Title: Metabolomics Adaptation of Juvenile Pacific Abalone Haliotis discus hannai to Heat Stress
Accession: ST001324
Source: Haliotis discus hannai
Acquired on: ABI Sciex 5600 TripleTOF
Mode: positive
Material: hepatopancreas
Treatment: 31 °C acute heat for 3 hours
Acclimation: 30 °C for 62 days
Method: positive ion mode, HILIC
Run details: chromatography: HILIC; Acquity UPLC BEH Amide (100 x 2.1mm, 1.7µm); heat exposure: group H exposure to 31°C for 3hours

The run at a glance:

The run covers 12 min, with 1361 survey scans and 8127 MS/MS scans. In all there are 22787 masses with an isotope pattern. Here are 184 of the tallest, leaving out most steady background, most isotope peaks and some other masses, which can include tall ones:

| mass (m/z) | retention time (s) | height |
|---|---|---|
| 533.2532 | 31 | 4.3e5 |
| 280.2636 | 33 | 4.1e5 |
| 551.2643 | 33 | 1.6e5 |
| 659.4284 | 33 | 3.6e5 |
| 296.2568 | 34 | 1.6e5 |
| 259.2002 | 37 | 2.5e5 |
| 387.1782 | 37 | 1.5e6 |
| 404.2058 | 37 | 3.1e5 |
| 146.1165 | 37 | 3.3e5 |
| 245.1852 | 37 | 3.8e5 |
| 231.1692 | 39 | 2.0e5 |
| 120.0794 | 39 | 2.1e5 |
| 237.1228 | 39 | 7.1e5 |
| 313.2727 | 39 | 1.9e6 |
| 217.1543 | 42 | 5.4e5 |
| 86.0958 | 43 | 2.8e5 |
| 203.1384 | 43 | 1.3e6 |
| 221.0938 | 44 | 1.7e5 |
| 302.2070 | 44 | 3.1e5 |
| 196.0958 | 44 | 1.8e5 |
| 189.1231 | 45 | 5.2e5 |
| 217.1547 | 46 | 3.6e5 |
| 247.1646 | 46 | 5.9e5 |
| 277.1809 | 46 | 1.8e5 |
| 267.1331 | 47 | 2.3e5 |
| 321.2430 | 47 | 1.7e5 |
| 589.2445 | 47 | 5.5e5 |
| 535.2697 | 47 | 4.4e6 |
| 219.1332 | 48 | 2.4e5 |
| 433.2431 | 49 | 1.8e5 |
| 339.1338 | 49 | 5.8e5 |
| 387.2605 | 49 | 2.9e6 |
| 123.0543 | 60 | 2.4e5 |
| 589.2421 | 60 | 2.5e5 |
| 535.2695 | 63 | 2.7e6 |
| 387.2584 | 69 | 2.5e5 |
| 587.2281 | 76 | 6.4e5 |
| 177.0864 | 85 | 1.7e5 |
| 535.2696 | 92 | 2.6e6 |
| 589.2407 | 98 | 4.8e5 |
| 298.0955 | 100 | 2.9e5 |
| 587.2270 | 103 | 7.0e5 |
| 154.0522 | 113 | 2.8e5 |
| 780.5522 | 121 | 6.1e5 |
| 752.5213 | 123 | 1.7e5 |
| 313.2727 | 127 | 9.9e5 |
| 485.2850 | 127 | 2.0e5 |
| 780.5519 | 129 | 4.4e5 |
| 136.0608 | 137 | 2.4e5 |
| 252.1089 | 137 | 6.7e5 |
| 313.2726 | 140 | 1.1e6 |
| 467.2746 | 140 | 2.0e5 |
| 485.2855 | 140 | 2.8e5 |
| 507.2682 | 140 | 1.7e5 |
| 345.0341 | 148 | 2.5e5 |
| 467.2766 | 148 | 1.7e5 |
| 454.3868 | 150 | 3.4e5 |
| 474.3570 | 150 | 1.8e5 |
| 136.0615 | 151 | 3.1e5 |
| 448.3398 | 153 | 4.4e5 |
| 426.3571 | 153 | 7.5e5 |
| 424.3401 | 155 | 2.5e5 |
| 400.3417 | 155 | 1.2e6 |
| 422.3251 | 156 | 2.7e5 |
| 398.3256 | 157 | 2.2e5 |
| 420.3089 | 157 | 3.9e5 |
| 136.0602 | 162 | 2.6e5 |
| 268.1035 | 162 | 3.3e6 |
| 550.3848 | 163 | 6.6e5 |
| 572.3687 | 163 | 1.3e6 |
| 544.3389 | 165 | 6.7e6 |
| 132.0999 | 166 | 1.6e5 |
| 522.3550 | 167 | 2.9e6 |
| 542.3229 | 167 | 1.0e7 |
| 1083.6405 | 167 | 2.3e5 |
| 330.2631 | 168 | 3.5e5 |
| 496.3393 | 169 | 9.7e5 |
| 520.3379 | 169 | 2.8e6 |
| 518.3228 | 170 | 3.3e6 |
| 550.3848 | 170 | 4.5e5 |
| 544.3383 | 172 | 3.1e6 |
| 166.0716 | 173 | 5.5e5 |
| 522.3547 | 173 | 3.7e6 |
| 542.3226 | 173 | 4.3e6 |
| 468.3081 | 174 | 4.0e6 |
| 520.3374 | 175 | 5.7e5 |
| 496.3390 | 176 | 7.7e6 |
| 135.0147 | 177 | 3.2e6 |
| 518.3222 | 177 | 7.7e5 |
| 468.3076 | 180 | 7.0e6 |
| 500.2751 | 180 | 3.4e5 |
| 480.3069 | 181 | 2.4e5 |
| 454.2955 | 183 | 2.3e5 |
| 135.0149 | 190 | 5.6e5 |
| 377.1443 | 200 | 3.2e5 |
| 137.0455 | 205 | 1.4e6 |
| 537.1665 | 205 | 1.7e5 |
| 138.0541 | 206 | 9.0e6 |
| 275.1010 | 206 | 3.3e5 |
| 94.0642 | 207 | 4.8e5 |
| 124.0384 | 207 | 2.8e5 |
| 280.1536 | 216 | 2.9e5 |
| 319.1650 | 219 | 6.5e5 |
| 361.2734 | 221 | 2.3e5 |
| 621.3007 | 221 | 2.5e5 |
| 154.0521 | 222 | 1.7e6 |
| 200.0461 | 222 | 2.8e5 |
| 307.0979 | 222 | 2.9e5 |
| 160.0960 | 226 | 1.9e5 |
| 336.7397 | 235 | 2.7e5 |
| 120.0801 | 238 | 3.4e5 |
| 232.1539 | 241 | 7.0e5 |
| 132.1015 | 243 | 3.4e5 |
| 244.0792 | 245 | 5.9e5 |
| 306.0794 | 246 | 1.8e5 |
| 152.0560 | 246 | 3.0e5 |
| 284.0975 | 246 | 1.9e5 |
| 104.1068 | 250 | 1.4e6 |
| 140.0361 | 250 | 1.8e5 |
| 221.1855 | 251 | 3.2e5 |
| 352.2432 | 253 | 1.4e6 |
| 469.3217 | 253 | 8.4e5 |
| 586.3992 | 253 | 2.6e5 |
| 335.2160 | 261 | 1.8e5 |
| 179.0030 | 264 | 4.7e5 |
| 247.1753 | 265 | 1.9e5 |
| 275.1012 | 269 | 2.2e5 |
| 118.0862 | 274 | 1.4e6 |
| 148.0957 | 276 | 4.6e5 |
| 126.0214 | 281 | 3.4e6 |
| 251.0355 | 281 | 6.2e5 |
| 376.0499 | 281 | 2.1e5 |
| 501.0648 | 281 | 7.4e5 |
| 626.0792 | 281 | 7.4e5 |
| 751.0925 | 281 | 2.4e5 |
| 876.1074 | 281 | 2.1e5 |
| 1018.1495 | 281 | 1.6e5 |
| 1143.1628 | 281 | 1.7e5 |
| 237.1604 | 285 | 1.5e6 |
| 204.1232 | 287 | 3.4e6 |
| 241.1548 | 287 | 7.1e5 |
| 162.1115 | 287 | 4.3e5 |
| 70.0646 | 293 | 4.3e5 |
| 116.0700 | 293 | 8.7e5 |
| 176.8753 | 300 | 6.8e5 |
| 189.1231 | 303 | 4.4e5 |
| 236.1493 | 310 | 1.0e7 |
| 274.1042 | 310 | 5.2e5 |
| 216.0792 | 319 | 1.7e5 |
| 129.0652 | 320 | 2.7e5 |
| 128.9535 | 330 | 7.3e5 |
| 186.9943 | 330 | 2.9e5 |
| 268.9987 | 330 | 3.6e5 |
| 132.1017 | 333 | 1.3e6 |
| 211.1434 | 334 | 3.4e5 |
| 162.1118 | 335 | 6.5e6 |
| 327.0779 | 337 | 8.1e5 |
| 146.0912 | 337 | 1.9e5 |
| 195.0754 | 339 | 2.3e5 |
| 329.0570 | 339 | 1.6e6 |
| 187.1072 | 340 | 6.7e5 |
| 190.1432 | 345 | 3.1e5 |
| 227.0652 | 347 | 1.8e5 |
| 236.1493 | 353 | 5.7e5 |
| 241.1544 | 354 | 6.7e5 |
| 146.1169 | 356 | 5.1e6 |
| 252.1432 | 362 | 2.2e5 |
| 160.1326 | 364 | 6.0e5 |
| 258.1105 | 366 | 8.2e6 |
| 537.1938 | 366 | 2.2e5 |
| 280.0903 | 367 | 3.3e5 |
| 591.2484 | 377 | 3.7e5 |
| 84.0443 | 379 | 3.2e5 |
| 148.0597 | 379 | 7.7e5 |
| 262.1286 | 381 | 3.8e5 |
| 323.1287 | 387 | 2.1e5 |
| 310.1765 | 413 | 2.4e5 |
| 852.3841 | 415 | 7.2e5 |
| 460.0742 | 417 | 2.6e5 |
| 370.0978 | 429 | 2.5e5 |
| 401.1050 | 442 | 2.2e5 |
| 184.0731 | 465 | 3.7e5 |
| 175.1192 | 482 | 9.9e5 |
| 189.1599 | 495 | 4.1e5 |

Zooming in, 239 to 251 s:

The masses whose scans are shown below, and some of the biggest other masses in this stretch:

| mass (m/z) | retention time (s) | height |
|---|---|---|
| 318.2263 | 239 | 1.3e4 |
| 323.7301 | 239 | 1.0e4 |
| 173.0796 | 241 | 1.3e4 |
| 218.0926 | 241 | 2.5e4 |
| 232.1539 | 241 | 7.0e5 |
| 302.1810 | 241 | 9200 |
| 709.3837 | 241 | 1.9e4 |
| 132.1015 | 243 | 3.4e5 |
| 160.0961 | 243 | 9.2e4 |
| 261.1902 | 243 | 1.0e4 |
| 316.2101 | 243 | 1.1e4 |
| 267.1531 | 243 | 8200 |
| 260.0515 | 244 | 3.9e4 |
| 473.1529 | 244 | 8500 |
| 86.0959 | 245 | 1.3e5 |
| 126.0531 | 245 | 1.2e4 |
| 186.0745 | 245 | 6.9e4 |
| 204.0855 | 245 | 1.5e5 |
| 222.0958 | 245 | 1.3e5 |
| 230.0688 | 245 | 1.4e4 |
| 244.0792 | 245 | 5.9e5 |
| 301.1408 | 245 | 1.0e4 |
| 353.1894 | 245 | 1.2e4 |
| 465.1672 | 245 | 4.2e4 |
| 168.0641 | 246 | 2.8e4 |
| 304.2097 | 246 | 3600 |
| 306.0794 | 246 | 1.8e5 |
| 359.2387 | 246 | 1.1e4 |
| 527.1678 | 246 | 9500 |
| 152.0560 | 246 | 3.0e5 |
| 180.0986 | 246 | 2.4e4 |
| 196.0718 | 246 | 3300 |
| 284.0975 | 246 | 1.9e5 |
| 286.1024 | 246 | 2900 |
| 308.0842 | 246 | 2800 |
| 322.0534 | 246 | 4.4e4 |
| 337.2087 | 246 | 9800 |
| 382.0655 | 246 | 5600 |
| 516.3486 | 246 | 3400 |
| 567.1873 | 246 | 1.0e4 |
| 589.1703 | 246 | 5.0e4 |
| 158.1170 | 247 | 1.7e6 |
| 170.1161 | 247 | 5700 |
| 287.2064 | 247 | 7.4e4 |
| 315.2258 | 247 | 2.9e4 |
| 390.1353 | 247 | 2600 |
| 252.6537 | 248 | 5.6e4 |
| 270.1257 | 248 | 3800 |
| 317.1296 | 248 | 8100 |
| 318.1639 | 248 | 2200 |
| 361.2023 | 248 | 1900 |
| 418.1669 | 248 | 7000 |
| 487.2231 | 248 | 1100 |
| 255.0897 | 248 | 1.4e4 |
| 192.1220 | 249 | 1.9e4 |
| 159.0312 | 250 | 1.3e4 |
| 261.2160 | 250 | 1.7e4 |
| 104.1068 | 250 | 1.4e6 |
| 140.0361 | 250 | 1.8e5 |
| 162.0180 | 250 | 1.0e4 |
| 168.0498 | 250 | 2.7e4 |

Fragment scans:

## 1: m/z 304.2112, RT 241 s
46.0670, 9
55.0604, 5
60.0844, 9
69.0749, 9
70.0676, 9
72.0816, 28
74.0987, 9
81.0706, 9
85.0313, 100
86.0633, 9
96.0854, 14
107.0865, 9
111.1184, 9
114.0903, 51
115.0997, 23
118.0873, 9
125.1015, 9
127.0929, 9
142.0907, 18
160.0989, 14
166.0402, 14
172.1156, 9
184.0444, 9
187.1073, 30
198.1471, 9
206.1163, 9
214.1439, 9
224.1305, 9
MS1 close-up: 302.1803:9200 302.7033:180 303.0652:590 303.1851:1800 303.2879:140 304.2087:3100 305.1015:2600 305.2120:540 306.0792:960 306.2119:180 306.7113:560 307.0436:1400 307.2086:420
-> Tentative composition C15H30NO5+. The call may need more than this one scan. Some main peaks are unassigned, so the spectrum may be mixed.

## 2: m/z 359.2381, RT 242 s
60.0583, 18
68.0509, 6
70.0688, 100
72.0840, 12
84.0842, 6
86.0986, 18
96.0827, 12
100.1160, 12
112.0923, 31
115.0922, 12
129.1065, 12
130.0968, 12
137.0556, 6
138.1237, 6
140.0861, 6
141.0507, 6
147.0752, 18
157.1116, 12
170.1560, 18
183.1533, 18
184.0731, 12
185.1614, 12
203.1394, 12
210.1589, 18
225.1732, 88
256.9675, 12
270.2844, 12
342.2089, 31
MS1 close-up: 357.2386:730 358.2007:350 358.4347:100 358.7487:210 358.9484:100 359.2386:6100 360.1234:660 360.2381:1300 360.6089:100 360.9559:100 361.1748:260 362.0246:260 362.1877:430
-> By mass alone: 96.0827 C6H10N+, 86.0986 C5H12N+, 68.0509 C4H6N+.

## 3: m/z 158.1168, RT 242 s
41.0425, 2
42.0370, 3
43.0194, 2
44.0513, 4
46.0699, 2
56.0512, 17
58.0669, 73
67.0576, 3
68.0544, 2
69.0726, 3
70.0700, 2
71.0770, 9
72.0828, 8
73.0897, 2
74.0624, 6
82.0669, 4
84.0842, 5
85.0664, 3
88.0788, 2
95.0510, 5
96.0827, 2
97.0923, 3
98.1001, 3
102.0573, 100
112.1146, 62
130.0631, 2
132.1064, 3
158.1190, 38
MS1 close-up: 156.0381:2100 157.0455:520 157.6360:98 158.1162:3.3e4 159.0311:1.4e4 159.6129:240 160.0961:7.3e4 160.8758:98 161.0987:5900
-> Likely formula C8H15NO2 ([M+H]+, ion C8H16NO2+).
Candidates for C8H15NO2 [M+H]+, with the chance of each:
  3-cyclopropyl-2-(dimethylamino)propanoic acid, CN(C)C(CC1CC1)C(=O)O, p=10%
  other, p=90%

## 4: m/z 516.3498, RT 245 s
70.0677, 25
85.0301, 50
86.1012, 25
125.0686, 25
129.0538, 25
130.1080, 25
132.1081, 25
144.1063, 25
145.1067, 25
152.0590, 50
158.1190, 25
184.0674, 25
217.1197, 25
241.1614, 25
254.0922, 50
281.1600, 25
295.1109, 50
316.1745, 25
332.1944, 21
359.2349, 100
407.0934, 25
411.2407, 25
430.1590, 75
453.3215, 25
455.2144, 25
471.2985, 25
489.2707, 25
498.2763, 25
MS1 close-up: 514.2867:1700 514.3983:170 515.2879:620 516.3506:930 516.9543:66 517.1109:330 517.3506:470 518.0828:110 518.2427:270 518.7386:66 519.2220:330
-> Neutral losses: C2H7N to 471.2985. By mass alone: 85.0301 C4H5O2+.

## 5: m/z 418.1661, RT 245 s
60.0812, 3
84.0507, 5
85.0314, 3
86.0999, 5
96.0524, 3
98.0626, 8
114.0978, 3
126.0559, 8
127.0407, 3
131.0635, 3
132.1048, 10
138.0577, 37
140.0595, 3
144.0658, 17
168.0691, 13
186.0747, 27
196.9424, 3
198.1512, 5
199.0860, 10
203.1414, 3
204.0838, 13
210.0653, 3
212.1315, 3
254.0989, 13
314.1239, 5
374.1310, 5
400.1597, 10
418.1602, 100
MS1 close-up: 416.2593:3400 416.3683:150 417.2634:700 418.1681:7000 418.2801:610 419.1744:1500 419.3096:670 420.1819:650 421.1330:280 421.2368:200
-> Neutral losses: H2O to 400.1597. By mass alone: 60.0812 C3H10N+.

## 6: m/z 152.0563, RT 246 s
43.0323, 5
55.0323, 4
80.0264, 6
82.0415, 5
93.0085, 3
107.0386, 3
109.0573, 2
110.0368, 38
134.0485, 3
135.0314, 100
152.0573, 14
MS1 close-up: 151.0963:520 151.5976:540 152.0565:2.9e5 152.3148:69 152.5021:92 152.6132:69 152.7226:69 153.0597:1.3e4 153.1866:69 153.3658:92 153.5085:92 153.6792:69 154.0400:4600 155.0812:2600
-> guanine, C5H5N5O, [M+H]+, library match (level 2). SMILES c1nc2c(O)nc(=N)[nH]c2[nH]1

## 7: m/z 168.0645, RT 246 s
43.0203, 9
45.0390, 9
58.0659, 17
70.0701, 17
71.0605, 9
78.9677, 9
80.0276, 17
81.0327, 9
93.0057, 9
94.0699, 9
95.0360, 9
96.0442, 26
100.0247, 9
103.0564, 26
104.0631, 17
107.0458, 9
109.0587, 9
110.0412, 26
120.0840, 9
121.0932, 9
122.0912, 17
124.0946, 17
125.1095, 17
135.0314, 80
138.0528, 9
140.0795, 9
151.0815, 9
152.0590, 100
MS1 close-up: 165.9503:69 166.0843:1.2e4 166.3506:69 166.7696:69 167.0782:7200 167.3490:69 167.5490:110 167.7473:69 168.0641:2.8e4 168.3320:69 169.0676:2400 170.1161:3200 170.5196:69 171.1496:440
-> Tentative composition C8H10NO3+. Some main peaks are unassigned, so the spectrum may be mixed.

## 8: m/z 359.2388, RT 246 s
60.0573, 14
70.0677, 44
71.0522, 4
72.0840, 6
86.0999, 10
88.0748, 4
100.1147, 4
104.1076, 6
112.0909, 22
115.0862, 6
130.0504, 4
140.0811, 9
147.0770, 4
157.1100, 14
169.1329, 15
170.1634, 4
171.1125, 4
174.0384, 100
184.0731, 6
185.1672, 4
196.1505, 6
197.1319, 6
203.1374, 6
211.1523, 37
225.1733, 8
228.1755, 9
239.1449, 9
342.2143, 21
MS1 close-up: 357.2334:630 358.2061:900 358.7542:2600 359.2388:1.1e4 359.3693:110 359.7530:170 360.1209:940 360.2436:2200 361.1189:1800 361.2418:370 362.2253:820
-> Neutral losses: NH3 to 342.2143. By mass alone: 115.0862 C5H11N2O+, 104.1076 C5H14NO+.

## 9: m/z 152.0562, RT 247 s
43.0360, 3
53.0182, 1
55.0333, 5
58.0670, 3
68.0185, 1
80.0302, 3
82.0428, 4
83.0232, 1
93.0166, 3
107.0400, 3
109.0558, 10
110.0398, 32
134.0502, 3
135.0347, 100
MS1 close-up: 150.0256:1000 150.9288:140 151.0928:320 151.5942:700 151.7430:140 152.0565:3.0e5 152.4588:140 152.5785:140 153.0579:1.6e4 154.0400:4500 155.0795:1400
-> Ion formula C5H6N5O+; adduct and structure open. A better scan would help confirm this. Some main peaks are unassigned, so the spectrum may be mixed.

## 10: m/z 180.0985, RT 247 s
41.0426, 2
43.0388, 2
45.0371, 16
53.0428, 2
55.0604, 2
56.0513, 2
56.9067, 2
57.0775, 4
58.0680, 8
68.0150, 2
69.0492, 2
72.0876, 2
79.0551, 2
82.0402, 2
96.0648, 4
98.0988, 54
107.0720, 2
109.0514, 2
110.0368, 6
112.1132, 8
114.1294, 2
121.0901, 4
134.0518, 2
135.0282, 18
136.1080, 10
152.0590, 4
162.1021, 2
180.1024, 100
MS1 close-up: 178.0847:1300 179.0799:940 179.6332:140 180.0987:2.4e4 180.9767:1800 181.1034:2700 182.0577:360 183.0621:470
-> Comes out with scan 3, and together they fit one molecule, C8H15NO2, as [M+H]+ there and [M+Na]+ here. The ion is then C8H15NNaO2+.

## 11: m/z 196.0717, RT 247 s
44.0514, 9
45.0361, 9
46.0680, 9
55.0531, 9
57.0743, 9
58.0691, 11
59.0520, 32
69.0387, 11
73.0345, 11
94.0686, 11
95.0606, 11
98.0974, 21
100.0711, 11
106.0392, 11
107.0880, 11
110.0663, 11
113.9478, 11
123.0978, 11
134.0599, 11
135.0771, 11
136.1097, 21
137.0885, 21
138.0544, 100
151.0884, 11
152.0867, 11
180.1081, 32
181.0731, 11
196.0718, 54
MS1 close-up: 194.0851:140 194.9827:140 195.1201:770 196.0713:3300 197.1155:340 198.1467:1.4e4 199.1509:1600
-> Comes out with scan 3, and the two masses fit one molecule, C8H15NO2, as [M+H]+ there and [M+K]+ here. Going by this scan only: Neutral losses: H3PO4 to 98.0974. By mass alone: 55.0531 C4H7+, 44.0514 C2H6N+.

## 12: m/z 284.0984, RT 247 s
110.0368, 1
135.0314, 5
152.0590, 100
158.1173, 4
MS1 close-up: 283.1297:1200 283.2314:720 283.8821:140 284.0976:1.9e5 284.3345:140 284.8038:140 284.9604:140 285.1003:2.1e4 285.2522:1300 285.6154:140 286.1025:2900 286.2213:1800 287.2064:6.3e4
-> Ion formula C10H14N5O5+; adduct and structure open.

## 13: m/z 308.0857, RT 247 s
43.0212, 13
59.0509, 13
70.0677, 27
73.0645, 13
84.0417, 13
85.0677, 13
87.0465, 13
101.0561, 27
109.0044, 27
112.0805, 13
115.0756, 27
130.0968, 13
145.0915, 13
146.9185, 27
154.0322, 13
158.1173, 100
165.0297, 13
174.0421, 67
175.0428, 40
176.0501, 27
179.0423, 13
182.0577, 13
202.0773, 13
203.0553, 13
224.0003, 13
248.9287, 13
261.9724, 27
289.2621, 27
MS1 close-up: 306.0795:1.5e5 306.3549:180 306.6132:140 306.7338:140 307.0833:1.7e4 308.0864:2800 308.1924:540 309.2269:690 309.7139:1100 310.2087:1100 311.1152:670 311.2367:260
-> By mass alone: 59.0509 C3H7O+.

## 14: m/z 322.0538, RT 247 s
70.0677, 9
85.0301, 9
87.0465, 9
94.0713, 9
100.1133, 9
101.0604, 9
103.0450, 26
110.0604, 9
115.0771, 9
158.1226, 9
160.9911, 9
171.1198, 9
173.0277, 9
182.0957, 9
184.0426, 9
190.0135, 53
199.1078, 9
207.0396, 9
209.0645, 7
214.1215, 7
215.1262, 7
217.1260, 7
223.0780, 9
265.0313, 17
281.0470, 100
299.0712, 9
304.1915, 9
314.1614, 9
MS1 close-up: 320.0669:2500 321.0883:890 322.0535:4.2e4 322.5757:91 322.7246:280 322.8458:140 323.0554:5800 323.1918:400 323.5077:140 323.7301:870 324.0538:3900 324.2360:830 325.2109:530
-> Appears at about the same time as scan 12, and together they fit one molecule, C10H13N5O5, as [M+H]+ there and [M+K]+ here. That would make the ion C10H13KN5O5+.

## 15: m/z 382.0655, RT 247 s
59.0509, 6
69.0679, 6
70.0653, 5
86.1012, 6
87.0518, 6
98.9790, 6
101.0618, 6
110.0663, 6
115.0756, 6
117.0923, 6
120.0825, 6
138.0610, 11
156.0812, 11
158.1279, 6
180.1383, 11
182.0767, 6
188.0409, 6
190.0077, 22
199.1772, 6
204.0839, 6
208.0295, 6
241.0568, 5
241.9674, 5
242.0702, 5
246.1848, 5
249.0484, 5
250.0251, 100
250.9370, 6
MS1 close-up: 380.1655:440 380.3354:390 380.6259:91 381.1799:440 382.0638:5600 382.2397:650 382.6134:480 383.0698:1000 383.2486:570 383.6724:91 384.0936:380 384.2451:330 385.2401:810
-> Neutral losses: C5H8O4 to 250.0251. By mass alone: 120.0825 C8H10N+, 101.0618 C5H9O2+, 59.0509 C3H7O+.

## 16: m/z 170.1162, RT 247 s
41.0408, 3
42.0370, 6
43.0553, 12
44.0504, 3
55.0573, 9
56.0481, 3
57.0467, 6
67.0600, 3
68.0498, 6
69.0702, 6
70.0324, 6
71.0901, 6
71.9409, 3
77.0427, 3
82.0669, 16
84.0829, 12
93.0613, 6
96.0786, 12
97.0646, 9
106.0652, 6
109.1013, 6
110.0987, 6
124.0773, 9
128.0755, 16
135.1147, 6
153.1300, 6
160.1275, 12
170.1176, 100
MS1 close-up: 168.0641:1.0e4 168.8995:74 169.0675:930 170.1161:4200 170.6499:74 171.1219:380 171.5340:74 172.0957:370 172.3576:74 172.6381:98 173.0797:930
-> Tentative composition C9H16NO2+.

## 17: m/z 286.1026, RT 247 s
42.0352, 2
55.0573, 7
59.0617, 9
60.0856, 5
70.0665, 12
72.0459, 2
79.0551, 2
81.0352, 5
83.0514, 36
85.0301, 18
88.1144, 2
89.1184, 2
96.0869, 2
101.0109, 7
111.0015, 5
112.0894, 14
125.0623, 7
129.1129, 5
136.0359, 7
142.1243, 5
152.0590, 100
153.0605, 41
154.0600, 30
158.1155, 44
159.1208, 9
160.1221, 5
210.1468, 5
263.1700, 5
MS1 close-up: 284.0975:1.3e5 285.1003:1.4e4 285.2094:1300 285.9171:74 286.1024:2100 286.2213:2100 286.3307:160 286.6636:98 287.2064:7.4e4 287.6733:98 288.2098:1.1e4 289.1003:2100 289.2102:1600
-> By mass alone: 85.0301 C4H5O2+, 83.0514 C5H7O+, 70.0665 C4H8N+, 59.0617 C2H7N2+. The spectrum may be mixed.

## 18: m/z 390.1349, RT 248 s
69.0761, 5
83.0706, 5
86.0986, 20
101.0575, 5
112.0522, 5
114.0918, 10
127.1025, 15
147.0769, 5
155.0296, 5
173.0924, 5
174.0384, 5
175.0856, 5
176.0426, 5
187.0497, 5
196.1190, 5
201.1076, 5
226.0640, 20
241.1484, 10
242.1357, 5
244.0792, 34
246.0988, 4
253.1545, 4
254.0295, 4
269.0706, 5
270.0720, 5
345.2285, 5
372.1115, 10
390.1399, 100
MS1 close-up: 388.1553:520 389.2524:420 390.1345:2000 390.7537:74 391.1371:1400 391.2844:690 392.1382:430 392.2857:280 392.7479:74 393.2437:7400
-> Neutral losses: C6H10O4 to 244.0792. By mass alone: 86.0986 C5H12N+. Often a marker: 86.0986 (leucine or isoleucine immonium); isomers are possible.

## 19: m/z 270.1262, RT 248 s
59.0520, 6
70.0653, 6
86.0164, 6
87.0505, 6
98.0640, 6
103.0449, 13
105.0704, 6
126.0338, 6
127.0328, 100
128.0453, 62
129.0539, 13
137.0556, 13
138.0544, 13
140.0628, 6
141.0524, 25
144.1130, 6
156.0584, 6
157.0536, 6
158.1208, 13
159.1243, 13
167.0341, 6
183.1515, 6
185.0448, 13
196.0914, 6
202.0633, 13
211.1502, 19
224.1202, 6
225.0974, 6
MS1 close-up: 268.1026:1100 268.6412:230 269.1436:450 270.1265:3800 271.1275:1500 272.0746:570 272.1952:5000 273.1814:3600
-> By mass alone: 144.1130 C6H14N3O+, 70.0653 C4H8N+.

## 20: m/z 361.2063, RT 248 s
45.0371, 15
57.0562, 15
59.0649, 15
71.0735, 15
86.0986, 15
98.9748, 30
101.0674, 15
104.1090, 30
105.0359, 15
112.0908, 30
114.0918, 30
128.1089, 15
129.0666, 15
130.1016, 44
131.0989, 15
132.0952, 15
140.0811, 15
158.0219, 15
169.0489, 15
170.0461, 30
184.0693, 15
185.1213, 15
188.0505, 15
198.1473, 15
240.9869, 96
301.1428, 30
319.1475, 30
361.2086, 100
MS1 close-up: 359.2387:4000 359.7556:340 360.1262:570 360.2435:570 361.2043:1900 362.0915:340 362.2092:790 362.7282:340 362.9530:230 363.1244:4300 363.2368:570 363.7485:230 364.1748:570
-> By mass alone: 104.1090 C5H14NO+, 86.0986 C5H12N+. Often a marker: 104.1090 (choline), 86.0986 (leucine or isoleucine immonium); isomers are possible.

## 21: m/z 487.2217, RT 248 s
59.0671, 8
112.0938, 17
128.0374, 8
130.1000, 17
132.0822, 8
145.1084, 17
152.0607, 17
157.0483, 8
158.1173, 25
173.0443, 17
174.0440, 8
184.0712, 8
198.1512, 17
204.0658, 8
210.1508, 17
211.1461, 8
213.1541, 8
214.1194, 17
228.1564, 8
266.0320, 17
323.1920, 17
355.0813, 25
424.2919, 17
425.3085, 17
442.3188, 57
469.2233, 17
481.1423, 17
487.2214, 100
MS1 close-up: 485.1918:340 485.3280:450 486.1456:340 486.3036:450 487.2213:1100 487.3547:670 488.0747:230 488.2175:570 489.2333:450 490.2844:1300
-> By mass alone: 145.1084 C5H13N4O+, 132.0822 C9H10N+.

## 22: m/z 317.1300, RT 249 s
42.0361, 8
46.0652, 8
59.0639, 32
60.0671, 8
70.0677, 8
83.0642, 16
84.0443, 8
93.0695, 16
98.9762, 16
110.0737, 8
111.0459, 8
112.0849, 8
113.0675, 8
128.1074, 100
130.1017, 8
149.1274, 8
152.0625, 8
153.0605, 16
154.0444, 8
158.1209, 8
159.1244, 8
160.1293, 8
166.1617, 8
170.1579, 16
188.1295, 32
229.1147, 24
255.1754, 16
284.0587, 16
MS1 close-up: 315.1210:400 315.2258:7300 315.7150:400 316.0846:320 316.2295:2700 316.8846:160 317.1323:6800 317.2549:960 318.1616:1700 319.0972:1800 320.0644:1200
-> By mass alone: 166.1617 C11H20N+, 46.0652 C2H8N+.

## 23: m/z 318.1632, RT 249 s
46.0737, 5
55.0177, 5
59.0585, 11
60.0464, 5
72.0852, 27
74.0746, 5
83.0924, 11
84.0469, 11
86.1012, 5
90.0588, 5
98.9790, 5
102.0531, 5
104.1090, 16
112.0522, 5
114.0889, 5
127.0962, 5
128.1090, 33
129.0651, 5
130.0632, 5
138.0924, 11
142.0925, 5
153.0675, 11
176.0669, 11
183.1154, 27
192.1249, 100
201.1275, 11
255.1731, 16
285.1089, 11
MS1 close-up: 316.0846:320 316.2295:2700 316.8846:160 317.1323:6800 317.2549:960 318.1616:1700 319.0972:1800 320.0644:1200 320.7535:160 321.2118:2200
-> Tentative composition C13H24N3O6+. The call may need more than this one scan.

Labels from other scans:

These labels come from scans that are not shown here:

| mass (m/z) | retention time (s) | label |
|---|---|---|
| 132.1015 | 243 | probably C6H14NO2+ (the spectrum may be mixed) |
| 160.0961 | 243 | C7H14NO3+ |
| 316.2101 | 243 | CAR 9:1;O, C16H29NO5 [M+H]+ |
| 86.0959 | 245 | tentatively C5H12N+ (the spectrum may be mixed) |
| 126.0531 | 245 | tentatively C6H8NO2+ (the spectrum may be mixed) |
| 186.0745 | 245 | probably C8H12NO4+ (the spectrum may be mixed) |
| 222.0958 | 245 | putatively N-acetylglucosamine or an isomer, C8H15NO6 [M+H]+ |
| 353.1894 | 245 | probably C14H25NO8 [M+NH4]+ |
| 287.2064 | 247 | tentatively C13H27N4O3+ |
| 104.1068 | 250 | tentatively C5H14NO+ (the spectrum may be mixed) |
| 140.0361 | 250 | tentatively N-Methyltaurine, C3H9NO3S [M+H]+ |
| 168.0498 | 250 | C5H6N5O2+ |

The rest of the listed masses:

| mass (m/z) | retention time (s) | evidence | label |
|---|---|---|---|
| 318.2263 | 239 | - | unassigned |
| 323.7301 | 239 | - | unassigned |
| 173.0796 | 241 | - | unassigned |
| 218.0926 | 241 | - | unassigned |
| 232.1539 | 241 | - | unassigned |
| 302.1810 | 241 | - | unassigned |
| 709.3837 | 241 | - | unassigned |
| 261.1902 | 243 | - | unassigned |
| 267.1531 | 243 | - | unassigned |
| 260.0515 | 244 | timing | probably [M+K]+ of the molecule that gives 222.0958 (putatively N-acetylglucosamine or an isomer) |
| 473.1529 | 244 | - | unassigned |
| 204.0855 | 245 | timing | probably [M+H-H2O]+ of the molecule that gives 222.0958 (putatively N-acetylglucosamine or an isomer) |
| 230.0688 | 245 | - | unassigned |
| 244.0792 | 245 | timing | probably [M+Na]+ of the molecule that gives 222.0958 (putatively N-acetylglucosamine or an isomer) |
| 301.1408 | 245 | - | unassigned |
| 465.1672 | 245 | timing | probably [2M+Na]+ of the molecule that gives 222.0958 (putatively N-acetylglucosamine or an isomer) |
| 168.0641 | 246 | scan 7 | tentatively C8H10NO3+ (the spectrum may be mixed) |
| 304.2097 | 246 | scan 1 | tentatively C15H30NO5+ (the spectrum may be mixed) |
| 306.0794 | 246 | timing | probably [M+Na]+ of the molecule that gives 284.0975 (C10H13N5O5) |
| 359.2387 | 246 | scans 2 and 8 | unassigned |
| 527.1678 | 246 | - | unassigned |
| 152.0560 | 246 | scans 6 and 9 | putatively guanine, C5H5N5O [M+H]+ |
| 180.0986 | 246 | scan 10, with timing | probably [M+Na]+ of the molecule that gives 158.1170 (C8H15NO2) |
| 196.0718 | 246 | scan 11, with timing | probably [M+K]+ of the molecule that gives 158.1170 (C8H15NO2) |
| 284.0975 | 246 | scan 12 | C10H14N5O5+, which with 306.0794, 322.0534, 567.1873 and 589.1703 fits [M+H]+ of C10H13N5O5 |
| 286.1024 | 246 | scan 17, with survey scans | probably an isotope peak of 284.0975 |
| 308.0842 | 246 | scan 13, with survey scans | probably an isotope peak of 306.0794 |
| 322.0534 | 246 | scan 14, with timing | probably [M+K]+ of the molecule that gives 284.0975 (C10H13N5O5) |
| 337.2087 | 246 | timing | probably [2M+Na]+ of the molecule that gives 158.1170 (C8H15NO2) |
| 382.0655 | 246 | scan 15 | unassigned |
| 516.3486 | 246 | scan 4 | unassigned |
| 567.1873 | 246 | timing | probably [2M+H]+ of the molecule that gives 284.0975 (C10H13N5O5) |
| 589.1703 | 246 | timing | probably [2M+Na]+ of the molecule that gives 284.0975 (C10H13N5O5) |
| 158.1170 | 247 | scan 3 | probably C8H15NO2 [M+H]+ |
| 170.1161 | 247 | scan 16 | tentatively C9H16NO2+ |
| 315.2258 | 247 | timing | probably [2M+H]+ of the molecule that gives 158.1170 (C8H15NO2) |
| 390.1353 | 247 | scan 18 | unassigned |
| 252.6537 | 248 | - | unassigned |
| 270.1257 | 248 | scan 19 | unassigned |
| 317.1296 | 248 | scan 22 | unassigned |
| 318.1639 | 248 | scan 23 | tentatively C13H24N3O6+ |
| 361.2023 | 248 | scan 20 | unassigned |
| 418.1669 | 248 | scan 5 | unassigned |
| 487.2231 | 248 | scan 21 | unassigned |
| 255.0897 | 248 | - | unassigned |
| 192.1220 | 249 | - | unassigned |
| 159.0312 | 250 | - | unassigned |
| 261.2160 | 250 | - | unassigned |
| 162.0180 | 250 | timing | probably [M+Na]+ of the molecule that gives 140.0361 (tentatively N-Methyltaurine) |

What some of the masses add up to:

- At 245 s, 5 masses probably come from one molecule, putatively N-acetylglucosamine or an isomer (C8H15NO6): 222.0958 [M+H]+, 244.0792 [M+Na]+, 260.0515 [M+K]+, 204.0855 [M+H-H2O]+ and 465.1672 [2M+Na]+.
- At 246 s, 5 masses probably come from one molecule, C10H13N5O5: 284.0975 [M+H]+, 306.0794 [M+Na]+, 322.0534 [M+K]+, 567.1873 [2M+H]+ and 589.1703 [2M+Na]+.
- At 247 s, 5 masses probably come from one molecule, C8H15NO2: 158.1170 [M+H]+, 180.0986 [M+Na]+, 196.0718 [M+K]+, 315.2258 [2M+H]+ and 337.2087 [2M+Na]+.
- At 250 s, 2 masses probably come from one molecule, tentatively N-Methyltaurine (C3H9NO3S): 140.0361 [M+H]+ and 162.0180 [M+Na]+.